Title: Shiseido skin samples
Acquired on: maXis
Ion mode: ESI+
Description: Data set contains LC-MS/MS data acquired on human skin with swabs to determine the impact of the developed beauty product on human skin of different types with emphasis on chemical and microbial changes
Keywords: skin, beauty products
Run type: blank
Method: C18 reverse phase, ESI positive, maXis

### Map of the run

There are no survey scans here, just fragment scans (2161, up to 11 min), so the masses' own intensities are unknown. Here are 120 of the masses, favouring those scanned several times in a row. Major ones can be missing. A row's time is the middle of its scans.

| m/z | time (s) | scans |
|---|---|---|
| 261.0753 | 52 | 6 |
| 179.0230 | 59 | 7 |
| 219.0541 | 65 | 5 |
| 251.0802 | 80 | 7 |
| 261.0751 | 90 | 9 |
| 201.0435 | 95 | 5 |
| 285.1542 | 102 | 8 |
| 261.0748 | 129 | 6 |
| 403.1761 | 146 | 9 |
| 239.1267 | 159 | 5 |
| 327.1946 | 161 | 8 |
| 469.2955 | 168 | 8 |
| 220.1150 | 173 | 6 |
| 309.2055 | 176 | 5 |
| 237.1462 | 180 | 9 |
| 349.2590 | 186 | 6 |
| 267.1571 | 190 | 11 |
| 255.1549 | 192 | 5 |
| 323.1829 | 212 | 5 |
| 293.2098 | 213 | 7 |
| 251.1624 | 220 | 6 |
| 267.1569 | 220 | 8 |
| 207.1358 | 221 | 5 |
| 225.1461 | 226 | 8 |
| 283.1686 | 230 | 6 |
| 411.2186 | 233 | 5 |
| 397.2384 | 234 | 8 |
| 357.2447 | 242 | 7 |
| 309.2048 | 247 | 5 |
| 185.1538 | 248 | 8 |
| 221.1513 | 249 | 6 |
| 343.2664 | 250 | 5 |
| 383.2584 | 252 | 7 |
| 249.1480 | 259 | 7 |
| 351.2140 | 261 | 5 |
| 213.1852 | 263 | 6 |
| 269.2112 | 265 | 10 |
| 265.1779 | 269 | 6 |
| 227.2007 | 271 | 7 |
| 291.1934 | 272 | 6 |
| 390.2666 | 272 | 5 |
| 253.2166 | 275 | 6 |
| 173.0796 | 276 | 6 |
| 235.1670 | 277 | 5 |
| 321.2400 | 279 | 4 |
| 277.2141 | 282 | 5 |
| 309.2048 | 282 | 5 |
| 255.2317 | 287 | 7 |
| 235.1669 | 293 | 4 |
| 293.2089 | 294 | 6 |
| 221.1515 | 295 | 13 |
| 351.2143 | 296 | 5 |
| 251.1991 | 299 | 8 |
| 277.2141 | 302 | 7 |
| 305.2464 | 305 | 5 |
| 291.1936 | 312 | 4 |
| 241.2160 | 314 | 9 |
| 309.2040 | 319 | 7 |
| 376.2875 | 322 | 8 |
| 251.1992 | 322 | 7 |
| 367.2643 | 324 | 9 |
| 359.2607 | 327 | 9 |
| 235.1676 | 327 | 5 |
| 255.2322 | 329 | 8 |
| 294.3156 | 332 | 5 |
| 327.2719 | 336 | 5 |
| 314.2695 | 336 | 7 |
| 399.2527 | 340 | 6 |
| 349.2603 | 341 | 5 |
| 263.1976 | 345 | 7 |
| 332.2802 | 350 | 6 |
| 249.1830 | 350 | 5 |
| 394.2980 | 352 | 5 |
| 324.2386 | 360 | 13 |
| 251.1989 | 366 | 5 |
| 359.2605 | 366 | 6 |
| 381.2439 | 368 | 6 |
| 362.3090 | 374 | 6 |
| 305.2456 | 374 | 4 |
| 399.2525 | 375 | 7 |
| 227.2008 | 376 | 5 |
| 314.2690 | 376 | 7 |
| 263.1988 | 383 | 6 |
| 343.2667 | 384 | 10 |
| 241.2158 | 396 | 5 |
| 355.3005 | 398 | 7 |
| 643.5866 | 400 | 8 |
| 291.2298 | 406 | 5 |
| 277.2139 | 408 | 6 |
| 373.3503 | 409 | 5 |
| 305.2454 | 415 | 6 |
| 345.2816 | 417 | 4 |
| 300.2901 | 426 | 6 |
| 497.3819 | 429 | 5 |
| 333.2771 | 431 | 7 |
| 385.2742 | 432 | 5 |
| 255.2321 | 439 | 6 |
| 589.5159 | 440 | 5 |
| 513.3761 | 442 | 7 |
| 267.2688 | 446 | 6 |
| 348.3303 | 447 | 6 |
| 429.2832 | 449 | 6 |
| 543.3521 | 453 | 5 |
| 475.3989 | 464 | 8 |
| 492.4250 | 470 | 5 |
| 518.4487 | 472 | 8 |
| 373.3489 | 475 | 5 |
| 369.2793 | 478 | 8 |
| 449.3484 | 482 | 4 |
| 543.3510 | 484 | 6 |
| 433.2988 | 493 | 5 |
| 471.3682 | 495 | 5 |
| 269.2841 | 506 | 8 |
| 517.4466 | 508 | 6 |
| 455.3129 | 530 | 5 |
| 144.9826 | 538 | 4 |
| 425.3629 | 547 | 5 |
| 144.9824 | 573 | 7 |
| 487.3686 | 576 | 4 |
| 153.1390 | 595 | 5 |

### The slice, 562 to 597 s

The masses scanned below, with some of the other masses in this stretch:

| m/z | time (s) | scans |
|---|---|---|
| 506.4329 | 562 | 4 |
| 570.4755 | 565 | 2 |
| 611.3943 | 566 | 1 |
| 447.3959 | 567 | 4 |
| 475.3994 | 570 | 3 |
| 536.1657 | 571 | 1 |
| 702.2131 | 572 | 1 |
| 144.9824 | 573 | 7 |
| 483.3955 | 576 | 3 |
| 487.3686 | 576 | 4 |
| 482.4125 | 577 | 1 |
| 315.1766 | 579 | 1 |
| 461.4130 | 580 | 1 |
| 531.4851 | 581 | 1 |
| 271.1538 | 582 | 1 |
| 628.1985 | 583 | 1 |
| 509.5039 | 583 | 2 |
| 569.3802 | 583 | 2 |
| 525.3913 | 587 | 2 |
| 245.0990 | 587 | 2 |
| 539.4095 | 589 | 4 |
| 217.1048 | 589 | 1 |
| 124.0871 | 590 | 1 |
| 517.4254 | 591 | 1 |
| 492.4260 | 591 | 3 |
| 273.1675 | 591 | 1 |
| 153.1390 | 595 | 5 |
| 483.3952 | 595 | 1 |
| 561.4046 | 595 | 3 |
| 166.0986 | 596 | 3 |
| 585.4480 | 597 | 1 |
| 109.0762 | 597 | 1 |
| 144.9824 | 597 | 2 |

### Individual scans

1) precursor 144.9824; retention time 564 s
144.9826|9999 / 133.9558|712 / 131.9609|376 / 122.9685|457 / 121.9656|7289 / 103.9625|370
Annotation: Reads as inorganic or metal-containing ion.

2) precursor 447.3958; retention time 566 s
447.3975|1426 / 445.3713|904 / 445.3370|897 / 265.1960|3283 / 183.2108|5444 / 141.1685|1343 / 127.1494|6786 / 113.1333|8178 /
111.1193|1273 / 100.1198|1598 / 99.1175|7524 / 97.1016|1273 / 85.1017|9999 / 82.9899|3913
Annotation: Fragments with one fitting formula: 127.1494 C9H19+, 113.1333 C8H17+, 99.1175 C7H15+, 97.1016 C7H13+, 85.1017 C6H13+. Ranked ion formulas (unconfirmed): C31H52Na+, score 0.25; C33H51+, score 0.22.

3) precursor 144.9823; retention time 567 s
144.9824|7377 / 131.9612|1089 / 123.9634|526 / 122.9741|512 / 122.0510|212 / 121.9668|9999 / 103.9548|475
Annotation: Reads as inorganic or metal-containing ion.

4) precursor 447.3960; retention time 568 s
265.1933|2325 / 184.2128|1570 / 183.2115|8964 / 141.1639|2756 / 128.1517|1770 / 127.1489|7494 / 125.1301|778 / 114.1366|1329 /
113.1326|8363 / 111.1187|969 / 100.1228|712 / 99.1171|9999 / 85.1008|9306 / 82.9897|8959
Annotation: Fragments with one fitting formula: 141.1639 C10H21+, 127.1489 C9H19+, 113.1326 C8H17+, 111.1187 C8H15+, 99.1171 C7H15+, 85.1008 C6H13+. Ranked ion formulas (unconfirmed): C28H51N2O2+, score 0.47; C33H51+, score 0.31; C31H52Na+, score 0.17.

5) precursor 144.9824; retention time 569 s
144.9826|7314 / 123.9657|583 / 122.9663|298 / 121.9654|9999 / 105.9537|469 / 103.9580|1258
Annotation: Reads as inorganic or metal-containing ion.

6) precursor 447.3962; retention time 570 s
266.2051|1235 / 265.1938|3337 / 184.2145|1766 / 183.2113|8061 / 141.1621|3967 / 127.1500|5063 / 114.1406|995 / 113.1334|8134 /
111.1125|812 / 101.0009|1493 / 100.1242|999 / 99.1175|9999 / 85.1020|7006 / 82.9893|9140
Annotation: Fragments with one fitting formula: 141.1621 C10H21+, 127.1500 C9H19+, 113.1334 C8H17+, 99.1175 C7H15+, 85.1020 C6H13+. Ranked ion formulas (unconfirmed): C31H52Na+, score 0.24.

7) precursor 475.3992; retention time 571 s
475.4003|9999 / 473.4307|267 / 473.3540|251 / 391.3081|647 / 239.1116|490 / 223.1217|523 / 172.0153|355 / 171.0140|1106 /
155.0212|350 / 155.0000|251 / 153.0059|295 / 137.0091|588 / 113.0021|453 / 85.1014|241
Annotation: Fragments with one fitting formula: 85.1014 C6H13+.

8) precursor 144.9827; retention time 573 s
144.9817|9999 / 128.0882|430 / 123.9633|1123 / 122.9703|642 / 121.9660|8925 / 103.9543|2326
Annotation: Reads as inorganic or metal-containing ion.

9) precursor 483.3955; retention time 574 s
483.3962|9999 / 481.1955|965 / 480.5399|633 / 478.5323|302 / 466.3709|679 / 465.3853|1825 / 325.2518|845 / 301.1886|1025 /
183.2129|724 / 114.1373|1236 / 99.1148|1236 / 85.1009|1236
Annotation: Best ion formula, uncertain: C31H51N2O2+.
Peak formulas, by exact mass:
- m/z 85.1009 C6H13+
- m/z 183.2129 C13H27+
- m/z 301.1886 C18H25N2O2+
- m/z 325.2518 C23H33O+
- m/z 465.3853 C31H49N2O+
- m/z 466.3709 C31H48NO2+
- m/z 483.3962 C31H51N2O2+ (precursor)

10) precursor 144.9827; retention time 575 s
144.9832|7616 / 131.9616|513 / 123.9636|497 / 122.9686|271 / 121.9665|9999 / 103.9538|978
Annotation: Probably not a sample metabolite as such: chromium adduct ion, CrC2H7NO3+.

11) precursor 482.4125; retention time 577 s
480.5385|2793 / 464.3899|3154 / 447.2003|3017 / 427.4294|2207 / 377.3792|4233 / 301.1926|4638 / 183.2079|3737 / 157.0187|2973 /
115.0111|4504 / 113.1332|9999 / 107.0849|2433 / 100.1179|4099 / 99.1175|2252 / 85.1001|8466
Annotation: Fragments with one fitting formula: 113.1332 C8H17+, 99.1175 C7H15+, 85.1001 C6H13+.

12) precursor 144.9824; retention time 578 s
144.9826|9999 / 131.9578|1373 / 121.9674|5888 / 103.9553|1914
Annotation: Probably not a sample metabolite as such: iron adduct ion, FeC3H7NO2+.

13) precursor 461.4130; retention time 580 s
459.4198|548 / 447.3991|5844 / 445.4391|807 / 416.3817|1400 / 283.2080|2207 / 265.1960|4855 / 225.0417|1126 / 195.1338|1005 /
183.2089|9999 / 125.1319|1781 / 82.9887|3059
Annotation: Fragments with one fitting formula: 125.1319 C9H17+. Ranked ion formulas (unconfirmed): C32H54Na+, score 0.18.

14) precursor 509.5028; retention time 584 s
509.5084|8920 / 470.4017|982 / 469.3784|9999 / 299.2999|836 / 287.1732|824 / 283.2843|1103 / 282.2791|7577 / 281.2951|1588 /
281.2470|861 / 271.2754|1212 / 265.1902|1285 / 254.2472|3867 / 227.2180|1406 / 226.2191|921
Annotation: Ion C32H65N2O2+, likely [M+H]+ of C32H64N2O2; structure open. Class: Fatty Acyls. A better scan would help confirm this.
Peak formulas, by exact mass:
- m/z 226.2191 C14H28NO+
- m/z 254.2472 C16H32NO+
- m/z 271.2754 C16H35N2O+
- m/z 281.2470 C18H33O2+
- m/z 281.2951 C18H37N2+
- m/z 282.2791 C18H36NO+
- m/z 509.5084 C32H65N2O2+ (precursor)
Chance of each structure for C32H64N2O2 [M+H]+:
- N-[2-(tetradecanoylamino)ethyl]hexadecanamide, CCCCCCCCCCCCCCCC(=O)NCCNC(=O)CCCCCCCCCCCCC 41%
- none of these 59%

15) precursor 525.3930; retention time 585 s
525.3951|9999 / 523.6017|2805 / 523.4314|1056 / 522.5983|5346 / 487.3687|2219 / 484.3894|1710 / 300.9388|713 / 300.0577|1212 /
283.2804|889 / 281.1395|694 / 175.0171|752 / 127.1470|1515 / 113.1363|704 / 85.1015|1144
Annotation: Fragments with one fitting formula: 127.1470 C9H19+, 85.1015 C6H13+.

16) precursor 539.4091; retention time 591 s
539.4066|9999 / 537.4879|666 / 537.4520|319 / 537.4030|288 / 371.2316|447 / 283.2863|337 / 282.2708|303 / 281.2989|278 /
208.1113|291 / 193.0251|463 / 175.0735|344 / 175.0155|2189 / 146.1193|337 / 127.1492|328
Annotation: Best ion formula, uncertain: C33H56NaO4+. Another ion of the same compound would help confirm this.
Peak formulas, by exact mass:
- m/z 127.1492 C9H19+
- m/z 539.4066 C33H56NaO4+ (precursor)

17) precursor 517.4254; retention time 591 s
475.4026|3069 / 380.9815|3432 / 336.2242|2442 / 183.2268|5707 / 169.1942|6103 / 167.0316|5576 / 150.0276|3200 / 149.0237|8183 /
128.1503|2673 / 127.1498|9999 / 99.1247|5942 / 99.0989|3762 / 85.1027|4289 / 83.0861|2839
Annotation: Best ion formula, uncertain: C33H57O4+. Some main peaks are unassigned, so the spectrum may be mixed.

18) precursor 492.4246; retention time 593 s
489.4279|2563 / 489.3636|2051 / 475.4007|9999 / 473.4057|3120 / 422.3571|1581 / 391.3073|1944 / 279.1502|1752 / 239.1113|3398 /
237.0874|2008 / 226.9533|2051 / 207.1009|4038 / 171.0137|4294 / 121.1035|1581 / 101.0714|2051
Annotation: Losses from the precursor: NH3 to 475.4007. Fragments with one fitting formula: 101.0714 C4H9N2O+.

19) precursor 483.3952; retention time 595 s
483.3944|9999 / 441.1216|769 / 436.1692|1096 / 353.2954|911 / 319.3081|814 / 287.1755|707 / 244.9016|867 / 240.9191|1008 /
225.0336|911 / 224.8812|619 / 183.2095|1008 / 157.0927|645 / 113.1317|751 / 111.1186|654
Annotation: Fragments with one fitting formula: 113.1317 C8H17+, 111.1186 C8H15+.

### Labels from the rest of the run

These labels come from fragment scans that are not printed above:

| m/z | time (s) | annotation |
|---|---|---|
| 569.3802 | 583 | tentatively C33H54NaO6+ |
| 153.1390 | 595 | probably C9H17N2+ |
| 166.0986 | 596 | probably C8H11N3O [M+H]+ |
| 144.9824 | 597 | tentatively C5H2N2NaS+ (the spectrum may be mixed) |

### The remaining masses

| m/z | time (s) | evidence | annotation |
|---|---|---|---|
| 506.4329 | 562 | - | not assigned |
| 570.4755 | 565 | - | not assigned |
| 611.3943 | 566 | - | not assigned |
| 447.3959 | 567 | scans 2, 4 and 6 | not assigned |
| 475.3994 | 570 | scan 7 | not assigned |
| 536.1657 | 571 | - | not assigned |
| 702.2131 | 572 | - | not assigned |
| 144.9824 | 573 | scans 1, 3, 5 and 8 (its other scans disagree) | probably an inorganic or metal-containing ion |
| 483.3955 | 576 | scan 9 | tentatively C31H51N2O2+ |
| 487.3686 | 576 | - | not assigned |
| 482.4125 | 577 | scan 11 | not assigned |
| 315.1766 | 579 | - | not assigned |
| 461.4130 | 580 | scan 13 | not assigned |
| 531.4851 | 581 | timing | probably [M+Na]+ of the molecule that gives 509.5039 (C32H64N2O2) |
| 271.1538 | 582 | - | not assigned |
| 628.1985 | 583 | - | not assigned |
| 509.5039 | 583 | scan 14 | probably C32H64N2O2 [M+H]+ |
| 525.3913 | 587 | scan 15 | not assigned |
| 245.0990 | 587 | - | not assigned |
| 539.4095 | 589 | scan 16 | tentatively C33H56NaO4+ |
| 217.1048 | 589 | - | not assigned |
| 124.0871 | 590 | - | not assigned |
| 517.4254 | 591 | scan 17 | tentatively C33H57O4+ (the spectrum may be mixed) |
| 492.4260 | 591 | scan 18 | not assigned |
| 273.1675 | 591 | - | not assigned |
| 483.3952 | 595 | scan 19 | not assigned |
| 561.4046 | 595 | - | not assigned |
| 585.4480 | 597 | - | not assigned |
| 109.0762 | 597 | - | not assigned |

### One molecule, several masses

- At 583 s, 2 masses probably come from one molecule, C32H64N2O2: 509.5039 [M+H]+ and 531.4851 [M+Na]+.